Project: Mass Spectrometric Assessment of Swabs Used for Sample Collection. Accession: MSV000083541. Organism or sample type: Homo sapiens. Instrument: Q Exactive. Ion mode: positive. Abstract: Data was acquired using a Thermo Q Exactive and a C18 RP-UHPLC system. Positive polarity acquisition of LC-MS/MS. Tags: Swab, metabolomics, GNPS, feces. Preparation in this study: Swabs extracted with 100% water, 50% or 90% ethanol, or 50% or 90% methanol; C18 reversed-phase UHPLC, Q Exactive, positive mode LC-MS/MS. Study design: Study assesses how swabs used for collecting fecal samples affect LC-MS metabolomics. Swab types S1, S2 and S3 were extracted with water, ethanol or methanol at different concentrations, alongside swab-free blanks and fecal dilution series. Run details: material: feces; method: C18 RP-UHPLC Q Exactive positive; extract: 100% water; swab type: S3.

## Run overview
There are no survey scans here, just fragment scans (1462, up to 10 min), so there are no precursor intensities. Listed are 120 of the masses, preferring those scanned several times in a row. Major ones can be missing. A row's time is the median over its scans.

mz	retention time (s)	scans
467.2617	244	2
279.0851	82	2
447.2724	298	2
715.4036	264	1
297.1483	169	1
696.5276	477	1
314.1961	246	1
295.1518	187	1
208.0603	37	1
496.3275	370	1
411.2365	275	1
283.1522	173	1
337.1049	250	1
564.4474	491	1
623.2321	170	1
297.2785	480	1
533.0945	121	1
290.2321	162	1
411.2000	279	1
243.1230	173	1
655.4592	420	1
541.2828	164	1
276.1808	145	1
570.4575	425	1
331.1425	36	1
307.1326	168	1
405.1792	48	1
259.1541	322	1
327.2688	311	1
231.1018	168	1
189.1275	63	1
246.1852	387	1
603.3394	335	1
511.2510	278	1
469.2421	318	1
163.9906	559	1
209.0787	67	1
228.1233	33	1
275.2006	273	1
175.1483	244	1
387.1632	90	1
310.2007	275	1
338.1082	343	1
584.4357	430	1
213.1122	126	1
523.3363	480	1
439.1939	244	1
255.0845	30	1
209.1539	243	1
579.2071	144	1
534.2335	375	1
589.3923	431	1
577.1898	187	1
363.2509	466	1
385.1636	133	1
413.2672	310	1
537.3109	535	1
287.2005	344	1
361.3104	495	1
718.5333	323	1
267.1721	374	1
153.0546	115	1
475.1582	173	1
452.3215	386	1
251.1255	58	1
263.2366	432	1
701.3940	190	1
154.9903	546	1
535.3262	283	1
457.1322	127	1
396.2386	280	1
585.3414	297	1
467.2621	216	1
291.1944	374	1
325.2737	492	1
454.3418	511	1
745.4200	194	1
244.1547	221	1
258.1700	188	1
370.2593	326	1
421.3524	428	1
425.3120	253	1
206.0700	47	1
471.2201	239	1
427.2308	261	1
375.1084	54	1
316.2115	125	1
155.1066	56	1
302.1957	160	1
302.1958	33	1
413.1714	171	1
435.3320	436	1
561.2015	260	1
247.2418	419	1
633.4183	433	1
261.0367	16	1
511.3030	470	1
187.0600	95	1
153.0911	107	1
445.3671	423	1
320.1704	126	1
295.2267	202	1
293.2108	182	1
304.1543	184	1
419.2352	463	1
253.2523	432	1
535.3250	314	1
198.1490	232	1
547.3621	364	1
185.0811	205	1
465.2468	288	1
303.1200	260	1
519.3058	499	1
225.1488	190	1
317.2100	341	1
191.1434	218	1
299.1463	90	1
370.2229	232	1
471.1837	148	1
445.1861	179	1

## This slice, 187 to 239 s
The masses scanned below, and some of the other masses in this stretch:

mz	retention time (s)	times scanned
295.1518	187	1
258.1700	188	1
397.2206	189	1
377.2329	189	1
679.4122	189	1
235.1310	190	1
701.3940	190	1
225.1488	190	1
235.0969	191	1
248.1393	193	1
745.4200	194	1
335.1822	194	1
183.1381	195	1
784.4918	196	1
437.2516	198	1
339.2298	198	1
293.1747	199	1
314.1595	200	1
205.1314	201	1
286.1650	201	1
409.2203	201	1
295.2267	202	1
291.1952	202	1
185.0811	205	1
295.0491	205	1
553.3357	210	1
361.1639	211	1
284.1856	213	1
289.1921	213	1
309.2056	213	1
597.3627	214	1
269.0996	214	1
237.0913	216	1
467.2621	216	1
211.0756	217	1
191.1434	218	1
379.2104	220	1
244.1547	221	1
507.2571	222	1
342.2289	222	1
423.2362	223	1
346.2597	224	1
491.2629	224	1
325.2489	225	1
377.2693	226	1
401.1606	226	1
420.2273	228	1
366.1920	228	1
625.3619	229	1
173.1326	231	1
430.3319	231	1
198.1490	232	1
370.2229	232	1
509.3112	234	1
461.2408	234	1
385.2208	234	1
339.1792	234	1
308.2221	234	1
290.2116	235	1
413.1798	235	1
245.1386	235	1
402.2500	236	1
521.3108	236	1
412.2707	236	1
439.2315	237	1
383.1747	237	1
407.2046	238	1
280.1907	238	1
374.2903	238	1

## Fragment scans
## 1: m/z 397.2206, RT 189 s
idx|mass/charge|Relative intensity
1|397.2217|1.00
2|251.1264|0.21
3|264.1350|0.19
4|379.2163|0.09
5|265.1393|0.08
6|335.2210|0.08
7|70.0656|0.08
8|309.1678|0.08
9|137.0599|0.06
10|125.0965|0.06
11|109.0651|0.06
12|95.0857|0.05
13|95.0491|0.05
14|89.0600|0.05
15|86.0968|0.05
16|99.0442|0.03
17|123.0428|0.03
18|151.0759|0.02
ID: Fragments with one fitting formula: 151.0759 C9H11O2+, 125.0965 C8H13O+, 109.0651 C7H9O+, 99.0442 C5H7O2+, 95.0857 C7H11+, 95.0491 C6H7O+, 89.0600 C4H9O2+, 86.0968 C5H12N+, 70.0656 C4H8N+. Possible markers: 89.0600 (polyethylene glycol unit), 86.0968 (leucine or isoleucine immonium), 70.0656 (proline immonium). No confident formula. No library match.

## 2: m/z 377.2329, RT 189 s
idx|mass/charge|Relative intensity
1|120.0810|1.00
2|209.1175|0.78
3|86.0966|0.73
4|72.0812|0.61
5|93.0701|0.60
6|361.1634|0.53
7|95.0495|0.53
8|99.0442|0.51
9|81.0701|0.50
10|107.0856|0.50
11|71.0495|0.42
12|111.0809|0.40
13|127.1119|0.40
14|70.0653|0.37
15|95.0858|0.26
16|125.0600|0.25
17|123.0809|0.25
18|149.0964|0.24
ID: Fragments with one fitting formula: 149.0964 C10H13O+, 127.1119 C8H15O+, 125.0600 C7H9O2+, 123.0809 C8H11O+, 120.0810 C8H10N+, 111.0809 C7H11O+, 107.0856 C8H11+, 99.0442 C5H7O2+, 95.0858 C7H11+, 95.0495 C6H7O+, 93.0701 C7H9+, 86.0966 C5H12N+, 81.0701 C6H9+, 72.0812 C4H10N+, 71.0495 C4H7O+, 70.0653 C4H8N+. Possible markers: 120.0810 (phenylalanine immonium), 86.0966 (leucine or isoleucine immonium), 70.0653 (proline immonium). No confident formula. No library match.

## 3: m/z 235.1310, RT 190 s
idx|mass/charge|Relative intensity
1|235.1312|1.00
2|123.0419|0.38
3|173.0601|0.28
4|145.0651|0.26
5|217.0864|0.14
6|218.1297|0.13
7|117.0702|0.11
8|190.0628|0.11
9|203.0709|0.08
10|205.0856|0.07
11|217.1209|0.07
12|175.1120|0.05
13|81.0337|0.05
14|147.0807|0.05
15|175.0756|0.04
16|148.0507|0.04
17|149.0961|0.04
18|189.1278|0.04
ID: Tentative composition C12H20NaO3+. Another ion of the same compound would help confirm this.

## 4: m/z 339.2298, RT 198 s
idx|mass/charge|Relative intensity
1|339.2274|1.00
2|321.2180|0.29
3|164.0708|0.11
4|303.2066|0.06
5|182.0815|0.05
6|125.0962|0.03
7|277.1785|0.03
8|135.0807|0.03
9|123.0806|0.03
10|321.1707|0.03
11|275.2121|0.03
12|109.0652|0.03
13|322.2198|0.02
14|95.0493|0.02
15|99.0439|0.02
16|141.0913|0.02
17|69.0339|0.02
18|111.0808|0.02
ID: Fragments with one fitting formula: 141.0913 C8H13O2+, 135.0807 C9H11O+, 125.0962 C8H13O+, 123.0806 C8H11O+, 111.0808 C7H11O+, 109.0652 C7H9O+, 95.0493 C6H7O+, 69.0339 C4H5O+. No confident formula. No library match.

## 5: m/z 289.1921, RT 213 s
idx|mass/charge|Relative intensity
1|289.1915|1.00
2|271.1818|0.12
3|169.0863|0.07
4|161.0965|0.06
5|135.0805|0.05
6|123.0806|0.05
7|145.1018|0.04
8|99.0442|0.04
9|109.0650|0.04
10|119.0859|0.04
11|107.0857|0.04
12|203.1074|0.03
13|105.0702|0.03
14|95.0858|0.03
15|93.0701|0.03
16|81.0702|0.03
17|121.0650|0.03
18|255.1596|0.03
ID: Neutral losses: H2O to 271.1818. Fragments with one fitting formula: 145.1018 C11H13+, 135.0805 C9H11O+, 123.0806 C8H11O+, 121.0650 C8H9O+, 119.0859 C9H11+, 109.0650 C7H9O+, 107.0857 C8H11+, 105.0702 C8H9+, 99.0442 C5H7O2+, 95.0858 C7H11+, 93.0701 C7H9+, 81.0702 C6H9+. Formula candidates: C15H30O3P+ 0.16. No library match.

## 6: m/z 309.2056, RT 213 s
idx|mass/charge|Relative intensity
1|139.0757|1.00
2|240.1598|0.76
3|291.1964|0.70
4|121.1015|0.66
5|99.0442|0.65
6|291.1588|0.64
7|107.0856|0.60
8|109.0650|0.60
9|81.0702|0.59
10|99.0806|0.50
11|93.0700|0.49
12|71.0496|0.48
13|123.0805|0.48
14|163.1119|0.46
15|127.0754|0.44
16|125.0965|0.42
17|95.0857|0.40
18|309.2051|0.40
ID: Likely formula C18H28O4 ([M+H]+, ion C18H29O4+).
Peak formulas, by exact mass:
  m/z 71.0496 C4H7O+
  m/z 81.0702 C6H9+
  m/z 93.0700 C7H9+
  m/z 95.0857 C7H11+
  m/z 99.0442 C5H7O2+
  m/z 99.0806 C6H11O+
  m/z 107.0856 C8H11+
  m/z 109.0650 C7H9O+
  m/z 121.1015 C9H13+ (C9H16O4 lost)
  m/z 123.0805 C8H11O+ (C10H18O3 lost)
  m/z 125.0965 C8H13O+ (C10H16O3 lost)
  m/z 127.0754 C7H11O2+ (C11H18O2 lost)
  m/z 139.0757 C8H11O2+ (C10H18O2 lost)
  m/z 163.1119 C11H15O+ (C7H14O3 lost)
  m/z 291.1964 C18H27O3+ (H2O lost)
  m/z 309.2051 precursor

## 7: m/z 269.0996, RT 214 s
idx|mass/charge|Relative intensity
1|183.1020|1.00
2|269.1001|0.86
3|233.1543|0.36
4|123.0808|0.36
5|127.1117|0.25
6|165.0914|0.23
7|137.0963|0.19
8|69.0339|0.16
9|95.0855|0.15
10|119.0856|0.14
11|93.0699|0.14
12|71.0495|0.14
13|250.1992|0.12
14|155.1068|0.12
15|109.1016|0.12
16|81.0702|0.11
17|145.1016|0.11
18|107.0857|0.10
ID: Tentative composition C17H17OS+. The call may need more than this one scan.

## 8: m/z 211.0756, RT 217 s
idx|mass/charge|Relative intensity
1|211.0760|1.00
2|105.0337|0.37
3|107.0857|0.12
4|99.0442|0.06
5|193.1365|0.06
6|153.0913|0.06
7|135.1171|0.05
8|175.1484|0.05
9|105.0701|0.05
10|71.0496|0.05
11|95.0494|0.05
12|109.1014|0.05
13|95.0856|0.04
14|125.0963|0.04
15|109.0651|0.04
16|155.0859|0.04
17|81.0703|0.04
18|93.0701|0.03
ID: Ion formula C6H15N2O4S+; adduct and structure open. May be an in-source fragment.

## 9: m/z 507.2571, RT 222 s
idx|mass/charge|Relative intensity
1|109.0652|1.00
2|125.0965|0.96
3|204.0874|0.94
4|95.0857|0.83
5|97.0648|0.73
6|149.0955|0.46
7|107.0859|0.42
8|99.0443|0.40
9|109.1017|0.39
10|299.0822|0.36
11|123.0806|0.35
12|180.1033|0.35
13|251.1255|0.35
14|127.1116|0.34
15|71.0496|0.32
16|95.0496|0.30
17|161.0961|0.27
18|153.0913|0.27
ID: Fragments with one fitting formula: 125.0965 C8H13O+, 123.0806 C8H11O+, 109.1017 C8H13+, 109.0652 C7H9O+, 107.0859 C8H11+, 99.0443 C5H7O2+, 97.0648 C6H9O+, 95.0857 C7H11+, 95.0496 C6H7O+, 71.0496 C4H7O+. No confident formula. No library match.

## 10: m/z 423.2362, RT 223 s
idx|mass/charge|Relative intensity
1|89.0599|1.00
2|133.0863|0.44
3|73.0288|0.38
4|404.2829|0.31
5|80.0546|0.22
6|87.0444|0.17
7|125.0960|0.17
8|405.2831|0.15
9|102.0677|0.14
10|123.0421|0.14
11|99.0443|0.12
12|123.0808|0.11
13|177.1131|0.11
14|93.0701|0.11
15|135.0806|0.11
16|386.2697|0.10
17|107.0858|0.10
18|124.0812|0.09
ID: Fragments with one fitting formula: 135.0806 C9H11O+, 133.0863 C6H13O3+, 123.0808 C8H11O+, 107.0858 C8H11+, 99.0443 C5H7O2+, 93.0701 C7H9+, 89.0599 C4H9O2+, 87.0444 C4H7O2+, 73.0288 C3H5O2+. Possible markers: 133.0863 (polyethylene glycol unit), 89.0599 (polyethylene glycol unit). No confident formula. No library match.

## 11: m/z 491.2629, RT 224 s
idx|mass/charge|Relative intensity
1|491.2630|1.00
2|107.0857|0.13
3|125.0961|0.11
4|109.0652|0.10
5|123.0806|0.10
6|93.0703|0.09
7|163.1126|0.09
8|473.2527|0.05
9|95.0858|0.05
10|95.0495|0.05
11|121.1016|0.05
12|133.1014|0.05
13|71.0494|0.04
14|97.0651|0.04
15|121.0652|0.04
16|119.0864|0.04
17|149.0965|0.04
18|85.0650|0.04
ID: Neutral losses: H2O to 473.2527. Fragments with one fitting formula: 163.1126 C11H15O+, 149.0965 C10H13O+, 133.1014 C10H13+, 125.0961 C8H13O+, 123.0806 C8H11O+, 121.1016 C9H13+, 121.0652 C8H9O+, 119.0864 C9H11+, 109.0652 C7H9O+, 107.0857 C8H11+, 97.0651 C6H9O+, 95.0858 C7H11+, 95.0495 C6H7O+, 93.0703 C7H9+, 85.0650 C5H9O+, 71.0494 C4H7O+. No confident formula. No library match.

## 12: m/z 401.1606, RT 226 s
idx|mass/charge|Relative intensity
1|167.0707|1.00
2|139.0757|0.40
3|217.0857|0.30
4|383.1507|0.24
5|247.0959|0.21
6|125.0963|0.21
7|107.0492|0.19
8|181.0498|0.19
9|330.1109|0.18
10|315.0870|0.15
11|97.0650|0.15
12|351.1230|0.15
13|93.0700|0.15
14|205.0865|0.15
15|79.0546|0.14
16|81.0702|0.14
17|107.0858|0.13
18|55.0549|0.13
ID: Ion formula C22H25O7+; adduct and structure open.
Peak formulas, by exact mass:
  m/z 55.0549 C4H7+
  m/z 79.0546 C6H7+
  m/z 81.0702 C6H9+
  m/z 93.0700 C7H9+
  m/z 97.0650 C6H9O+
  m/z 107.0492 C7H7O+
  m/z 107.0858 C8H11+
  m/z 125.0963 C8H13O+
  m/z 139.0757 C8H11O2+
  m/z 167.0707 C9H11O3+
  m/z 181.0498 C9H9O4+
  m/z 205.0865 C12H13O3+ (C10H12O4 lost)
  m/z 217.0857 C13H13O3+ (C9H12O4 lost)
  m/z 247.0959 C14H15O4+ (C8H10O3 lost)
  m/z 315.0870 C17H15O6+ (C5H10O lost)
  m/z 330.1109 C18H18O6+•
  m/z 351.1230 C21H19O5+
  m/z 383.1507 C22H23O6+ (H2O lost)
Possible structures (probability):
  syringaresinol, COc1cc(C2OCC3C(c4cc(OC)c(O)c(OC)c4)OCC23)cc(OC)c1O as [M+H-H2O]+ 0.22
  C=C1C(=C)C(c2cc(OC)c(O)c(OC)c2)OC1c1cc(OC)c(O)c(OC)c1 as [M+H]+ 0.08
  something else 0.70

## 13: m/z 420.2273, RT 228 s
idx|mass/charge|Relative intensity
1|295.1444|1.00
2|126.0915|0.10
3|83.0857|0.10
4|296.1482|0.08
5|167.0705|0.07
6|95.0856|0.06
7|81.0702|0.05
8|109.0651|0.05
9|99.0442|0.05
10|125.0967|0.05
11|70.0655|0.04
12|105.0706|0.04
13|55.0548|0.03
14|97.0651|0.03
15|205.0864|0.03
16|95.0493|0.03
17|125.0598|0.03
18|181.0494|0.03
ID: Tentative composition C25H30N3O3+.
Peak formulas, by exact mass:
  m/z 70.0655 C4H8N+
  m/z 81.0702 C6H9+
  m/z 83.0857 C6H11+
  m/z 95.0856 C7H11+
  m/z 99.0442 C5H7O2+
  m/z 105.0706 C8H9+
  m/z 109.0651 C7H9O+
  m/z 125.0967 C8H13O+
  m/z 126.0915 C7H12NO+
  m/z 167.0705 C9H11O3+
  m/z 295.1444 C18H19N2O2+ (C7H11NO lost)

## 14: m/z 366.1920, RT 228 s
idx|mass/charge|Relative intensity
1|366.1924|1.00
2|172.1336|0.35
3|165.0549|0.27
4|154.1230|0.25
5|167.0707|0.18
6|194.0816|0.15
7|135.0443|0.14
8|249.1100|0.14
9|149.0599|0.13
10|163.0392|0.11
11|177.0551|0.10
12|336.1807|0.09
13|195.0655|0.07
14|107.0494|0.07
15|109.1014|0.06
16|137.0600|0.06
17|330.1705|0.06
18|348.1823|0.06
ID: Tentative composition C19H28NO6+.
Peak formulas, by exact mass:
  m/z 107.0494 C7H7O+
  m/z 109.1014 C8H13+
  m/z 135.0443 C8H7O2+
  m/z 137.0600 C8H9O2+
  m/z 149.0599 C9H9O2+
  m/z 154.1230 C9H16NO+
  m/z 163.0392 C9H7O3+
  m/z 165.0549 C9H9O3+
  m/z 167.0707 C9H11O3+ (C10H17NO3 lost)
  m/z 172.1336 C9H18NO2+ (C10H10O4 lost)
  m/z 177.0551 C10H9O3+ (C9H19NO3 lost)
  m/z 194.0816 C10H12NO3+ (C9H16O3 lost)
  m/z 195.0655 C10H11O4+ (C9H17NO2 lost)
  m/z 330.1705 C19H24NO4+ (2 H2O lost)
  m/z 336.1807 C18H26NO5+ (CH2O lost)
  m/z 348.1823 C19H26NO5+ (H2O lost)
  m/z 366.1924 precursor

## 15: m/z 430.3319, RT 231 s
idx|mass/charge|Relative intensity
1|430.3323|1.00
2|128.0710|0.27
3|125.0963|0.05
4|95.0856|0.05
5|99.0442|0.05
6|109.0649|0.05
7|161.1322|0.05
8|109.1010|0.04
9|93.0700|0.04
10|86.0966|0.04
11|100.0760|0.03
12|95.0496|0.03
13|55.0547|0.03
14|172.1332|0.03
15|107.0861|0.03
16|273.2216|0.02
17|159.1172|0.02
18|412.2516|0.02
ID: Ion formula C27H44NO3+; adduct and structure open. This scan alone may not settle the call.
Peak formulas, by exact mass:
  m/z 55.0547 C4H7+
  m/z 86.0966 C5H12N+
  m/z 93.0700 C7H9+
  m/z 95.0496 C6H7O+
  m/z 95.0856 C7H11+
  m/z 99.0442 C5H7O2+
  m/z 100.0760 C5H10NO+
  m/z 107.0861 C8H11+
  m/z 109.0649 C7H9O+
  m/z 109.1010 C8H13+
  m/z 125.0963 C8H13O+
  m/z 128.0710 C6H10NO2+
  m/z 159.1172 C12H15+
  m/z 161.1322 C12H17+
  m/z 172.1332 C9H18NO2+
  m/z 273.2216 C19H29O+ (C8H15NO2 lost)
  m/z 430.3323 precursor

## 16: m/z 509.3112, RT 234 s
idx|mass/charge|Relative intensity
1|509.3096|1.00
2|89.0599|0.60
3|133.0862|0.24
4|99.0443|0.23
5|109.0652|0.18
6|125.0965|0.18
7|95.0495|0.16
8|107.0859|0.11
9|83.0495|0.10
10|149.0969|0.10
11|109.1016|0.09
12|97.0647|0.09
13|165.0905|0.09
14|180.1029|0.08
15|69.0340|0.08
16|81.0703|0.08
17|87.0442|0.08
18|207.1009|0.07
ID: Tentative composition C28H45O8+. This scan alone may not settle the call.
Peak formulas, by exact mass:
  m/z 69.0340 C4H5O+
  m/z 81.0703 C6H9+
  m/z 83.0495 C5H7O+
  m/z 87.0442 C4H7O2+
  m/z 95.0495 C6H7O+
  m/z 97.0647 C6H9O+
  m/z 99.0443 C5H7O2+
  m/z 107.0859 C8H11+
  m/z 109.0652 C7H9O+
  m/z 109.1016 C8H13+
  m/z 125.0965 C8H13O+
  m/z 149.0969 C10H13O+
  m/z 165.0905 C10H13O2+
  m/z 207.1009 C12H15O3+
  m/z 509.3096 precursor

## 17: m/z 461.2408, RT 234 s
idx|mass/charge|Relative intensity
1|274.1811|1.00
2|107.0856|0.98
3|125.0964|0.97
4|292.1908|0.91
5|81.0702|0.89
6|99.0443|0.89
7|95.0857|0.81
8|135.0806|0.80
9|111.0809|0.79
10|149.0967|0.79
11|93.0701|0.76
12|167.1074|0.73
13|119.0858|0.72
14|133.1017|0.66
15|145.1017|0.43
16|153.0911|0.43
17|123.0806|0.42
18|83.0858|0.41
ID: Fragments with one fitting formula: 167.1074 C10H15O2+, 149.0967 C10H13O+, 145.1017 C11H13+, 135.0806 C9H11O+, 133.1017 C10H13+, 125.0964 C8H13O+, 123.0806 C8H11O+, 119.0858 C9H11+, 111.0809 C7H11O+, 107.0856 C8H11+, 99.0443 C5H7O2+, 95.0857 C7H11+, 93.0701 C7H9+, 83.0858 C6H11+, 81.0702 C6H9+. No confident formula. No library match.

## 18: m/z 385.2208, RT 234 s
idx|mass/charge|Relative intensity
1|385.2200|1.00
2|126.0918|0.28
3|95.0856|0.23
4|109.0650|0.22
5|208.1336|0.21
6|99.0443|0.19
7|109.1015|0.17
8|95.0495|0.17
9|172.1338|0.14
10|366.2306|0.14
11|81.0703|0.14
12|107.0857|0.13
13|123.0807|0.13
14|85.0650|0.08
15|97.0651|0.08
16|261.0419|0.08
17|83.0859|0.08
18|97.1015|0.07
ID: Fragments with one fitting formula: 172.1338 C9H18NO2+, 126.0918 C7H12NO+, 123.0807 C8H11O+, 109.1015 C8H13+, 109.0650 C7H9O+, 107.0857 C8H11+, 99.0443 C5H7O2+, 97.1015 C7H13+, 97.0651 C6H9O+, 95.0856 C7H11+, 95.0495 C6H7O+, 85.0650 C5H9O+, 83.0859 C6H11+, 81.0703 C6H9+. No confident formula. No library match.

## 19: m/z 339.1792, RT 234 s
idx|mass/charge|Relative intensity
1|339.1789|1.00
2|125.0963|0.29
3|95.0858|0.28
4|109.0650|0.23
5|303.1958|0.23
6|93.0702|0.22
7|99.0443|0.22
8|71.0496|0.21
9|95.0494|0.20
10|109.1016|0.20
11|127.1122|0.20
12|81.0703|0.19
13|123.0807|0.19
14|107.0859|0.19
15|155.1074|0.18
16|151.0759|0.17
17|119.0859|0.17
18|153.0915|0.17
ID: Tentative composition C18H27O6+. This scan alone may not settle the call.
Peak formulas, by exact mass:
  m/z 71.0496 C4H7O+
  m/z 81.0703 C6H9+
  m/z 93.0702 C7H9+
  m/z 95.0494 C6H7O+
  m/z 95.0858 C7H11+
  m/z 99.0443 C5H7O2+
  m/z 107.0859 C8H11+
  m/z 109.0650 C7H9O+
  m/z 109.1016 C8H13+
  m/z 119.0859 C9H11+
  m/z 123.0807 C8H11O+
  m/z 125.0963 C8H13O+
  m/z 127.1122 C8H15O+
  m/z 151.0759 C9H11O2+ (C9H16O4 lost)
  m/z 153.0915 C9H13O2+ (C9H14O4 lost)
  m/z 155.1074 C9H15O2+ (C9H12O4 lost)
  m/z 339.1789 precursor
Possible structures for C18H26O6 [M+H]+ (probability):
  pinolidoxin, CC=CC=CC(=O)OC1CCC=CC(O)C(O)C(CCC)OC1=O 0.16
  CC1=C(C(C)(O)C(C)(O)C2=C(C)C(C)(C)OC2=O)C(=O)OC1(C)C 0.05
  something else 0.79

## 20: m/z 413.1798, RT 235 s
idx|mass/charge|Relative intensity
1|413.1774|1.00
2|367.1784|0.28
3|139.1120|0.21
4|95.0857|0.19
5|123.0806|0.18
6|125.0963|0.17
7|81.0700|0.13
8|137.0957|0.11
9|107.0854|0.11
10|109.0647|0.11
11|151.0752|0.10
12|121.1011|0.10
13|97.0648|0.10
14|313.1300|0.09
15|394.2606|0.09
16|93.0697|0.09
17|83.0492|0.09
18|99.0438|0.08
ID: Tentative composition C18H30NaO9+. This scan alone may not settle the call.
Peak formulas, by exact mass:
  m/z 81.0700 C6H9+
  m/z 83.0492 C5H7O+
  m/z 93.0697 C7H9+
  m/z 95.0857 C7H11+
  m/z 97.0648 C6H9O+
  m/z 99.0438 C5H7O2+
  m/z 107.0854 C8H11+
  m/z 109.0647 C7H9O+
  m/z 121.1011 C9H13+
  m/z 123.0806 C8H11O+
  m/z 125.0963 C8H13O+
  m/z 137.0957 C9H13O+
  m/z 139.1120 C9H15O+
  m/z 151.0752 C9H11O2+
  m/z 313.1300 C15H21O7+
  m/z 413.1774 precursor

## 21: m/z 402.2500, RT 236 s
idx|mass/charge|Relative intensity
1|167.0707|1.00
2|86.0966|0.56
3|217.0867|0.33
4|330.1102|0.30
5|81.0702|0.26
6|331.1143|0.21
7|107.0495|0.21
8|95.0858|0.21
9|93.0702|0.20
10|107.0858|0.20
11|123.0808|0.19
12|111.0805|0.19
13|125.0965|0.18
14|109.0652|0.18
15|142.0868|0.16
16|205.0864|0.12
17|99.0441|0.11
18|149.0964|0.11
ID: Tentative composition C20H36NO7+. Another ion of the same compound would help confirm this.
Peak formulas, by exact mass:
  m/z 81.0702 C6H9+
  m/z 93.0702 C7H9+
  m/z 95.0858 C7H11+
  m/z 99.0441 C5H7O2+
  m/z 107.0495 C7H7O+
  m/z 107.0858 C8H11+
  m/z 109.0652 C7H9O+
  m/z 111.0805 C7H11O+
  m/z 123.0808 C8H11O+
  m/z 125.0965 C8H13O+
  m/z 149.0964 C10H13O+
  m/z 167.0707 C9H11O3+
  m/z 205.0864 C12H13O3+
  m/z 217.0867 C13H13O3+

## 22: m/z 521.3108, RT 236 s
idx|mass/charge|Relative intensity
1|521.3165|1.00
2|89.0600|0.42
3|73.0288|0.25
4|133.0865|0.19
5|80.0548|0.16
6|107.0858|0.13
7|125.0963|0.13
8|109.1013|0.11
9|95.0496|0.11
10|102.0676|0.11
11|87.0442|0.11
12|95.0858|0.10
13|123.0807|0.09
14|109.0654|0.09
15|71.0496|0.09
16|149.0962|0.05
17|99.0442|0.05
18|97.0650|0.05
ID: Formula candidates: C29H45O8+ 0.75. Under C29H45O8+: assigned product ions: 149.0962 C10H13O+, 125.0963 C8H13O+, 123.0807 C8H11O+, 109.1013 C8H13+, 109.0654 C7H9O+, 107.0858 C8H11+, 99.0442 C5H7O2+, 97.0650 C6H9O+, 95.0858 C7H11+, 95.0496 C6H7O+, 87.0442 C4H7O2+, 73.0288 C3H5O2+, 71.0496 C4H7O+. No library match.

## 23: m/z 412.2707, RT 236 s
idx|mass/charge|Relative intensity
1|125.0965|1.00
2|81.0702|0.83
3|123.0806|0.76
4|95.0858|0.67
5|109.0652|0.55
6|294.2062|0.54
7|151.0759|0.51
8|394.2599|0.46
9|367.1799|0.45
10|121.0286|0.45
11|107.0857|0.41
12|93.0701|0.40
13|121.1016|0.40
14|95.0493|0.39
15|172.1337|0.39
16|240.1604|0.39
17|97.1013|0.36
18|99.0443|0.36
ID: Neutral losses: H2O to 394.2599. Formula candidates: C22H38NO6+ 0.75. The first would be C22H37NO6 as [M+H]+. Under C22H38NO6+: assigned product ions: 394.2599 C22H36NO5+, 294.2062 C17H28NO3+, 240.1604 C13H22NO3+, 172.1337 C9H18NO2+, 151.0759 C9H11O2+, 125.0965 C8H13O+, 123.0806 C8H11O+, 121.1016 C9H13+, 121.0286 C7H5O2+, 109.0652 C7H9O+, 107.0857 C8H11+, 99.0443 C5H7O2+, 97.1013 C7H13+, 95.0858 C7H11+, 95.0493 C6H7O+, 93.0701 C7H9+, 81.0702 C6H9+. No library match.

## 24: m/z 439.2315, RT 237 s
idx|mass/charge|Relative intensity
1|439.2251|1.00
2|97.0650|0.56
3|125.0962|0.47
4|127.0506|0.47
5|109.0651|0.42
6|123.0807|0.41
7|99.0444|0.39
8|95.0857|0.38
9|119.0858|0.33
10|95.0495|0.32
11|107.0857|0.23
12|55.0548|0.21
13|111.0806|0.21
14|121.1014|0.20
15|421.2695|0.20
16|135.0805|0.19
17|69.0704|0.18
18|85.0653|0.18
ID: Fragments with one fitting formula: 135.0805 C9H11O+, 127.0506 C5H7N2O2+, 125.0962 C8H13O+, 123.0807 C8H11O+, 121.1014 C9H13+, 119.0858 C9H11+, 111.0806 C7H11O+, 109.0651 C7H9O+, 107.0857 C8H11+, 99.0444 C5H7O2+, 97.0650 C6H9O+, 95.0857 C7H11+, 95.0495 C6H7O+, 85.0653 C5H9O+, 69.0704 C5H9+, 55.0548 C4H7+. No confident formula. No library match.

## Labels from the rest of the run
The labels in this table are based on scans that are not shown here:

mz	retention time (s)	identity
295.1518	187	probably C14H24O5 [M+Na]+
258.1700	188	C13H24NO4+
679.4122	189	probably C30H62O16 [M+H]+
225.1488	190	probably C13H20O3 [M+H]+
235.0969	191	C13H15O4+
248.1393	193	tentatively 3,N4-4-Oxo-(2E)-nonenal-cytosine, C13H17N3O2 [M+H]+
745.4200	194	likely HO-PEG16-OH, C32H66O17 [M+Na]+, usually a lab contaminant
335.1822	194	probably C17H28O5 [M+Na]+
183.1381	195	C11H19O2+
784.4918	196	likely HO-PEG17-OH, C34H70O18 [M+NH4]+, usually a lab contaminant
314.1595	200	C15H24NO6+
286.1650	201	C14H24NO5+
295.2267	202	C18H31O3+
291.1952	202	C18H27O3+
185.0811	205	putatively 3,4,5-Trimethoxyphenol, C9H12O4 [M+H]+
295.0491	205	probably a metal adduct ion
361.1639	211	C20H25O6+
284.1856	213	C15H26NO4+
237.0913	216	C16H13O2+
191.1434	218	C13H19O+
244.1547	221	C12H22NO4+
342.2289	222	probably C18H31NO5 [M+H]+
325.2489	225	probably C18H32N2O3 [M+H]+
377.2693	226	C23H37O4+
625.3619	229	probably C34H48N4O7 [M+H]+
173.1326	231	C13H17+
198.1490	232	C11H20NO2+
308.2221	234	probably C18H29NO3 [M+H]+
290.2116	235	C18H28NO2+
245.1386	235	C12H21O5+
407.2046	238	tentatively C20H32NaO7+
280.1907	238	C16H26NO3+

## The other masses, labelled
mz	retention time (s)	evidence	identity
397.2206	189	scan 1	unassigned
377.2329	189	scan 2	unassigned
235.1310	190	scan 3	tentatively C12H20NaO3+
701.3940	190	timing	probably [M+Na]+ of the molecule that gives 679.4122 (C30H62O16)
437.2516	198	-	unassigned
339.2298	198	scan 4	unassigned
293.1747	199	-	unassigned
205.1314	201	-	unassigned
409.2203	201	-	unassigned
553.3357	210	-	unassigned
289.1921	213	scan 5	unassigned
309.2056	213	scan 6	probably C18H28O4 [M+H]+
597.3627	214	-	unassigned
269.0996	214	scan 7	tentatively C17H17OS+
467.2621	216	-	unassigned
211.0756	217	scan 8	probably C6H15N2O4S+
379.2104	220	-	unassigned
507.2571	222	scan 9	unassigned
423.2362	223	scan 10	unassigned
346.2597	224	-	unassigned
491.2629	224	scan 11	unassigned
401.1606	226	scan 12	C22H25O7+
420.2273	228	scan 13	tentatively C25H30N3O3+
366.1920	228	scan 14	tentatively C19H28NO6+
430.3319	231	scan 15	probably C27H44NO3+
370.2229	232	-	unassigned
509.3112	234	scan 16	tentatively C28H45O8+
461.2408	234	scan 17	unassigned
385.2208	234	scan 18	unassigned
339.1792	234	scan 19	tentatively C18H27O6+
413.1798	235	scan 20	tentatively C18H30NaO9+
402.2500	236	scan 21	tentatively C20H36NO7+
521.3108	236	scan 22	unassigned
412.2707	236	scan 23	unassigned
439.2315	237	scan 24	unassigned
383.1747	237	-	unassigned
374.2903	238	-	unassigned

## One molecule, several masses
- At 189 s, 2 masses probably come from one molecule, C30H62O16: 679.4122 [M+H]+ and 701.3940 [M+Na]+.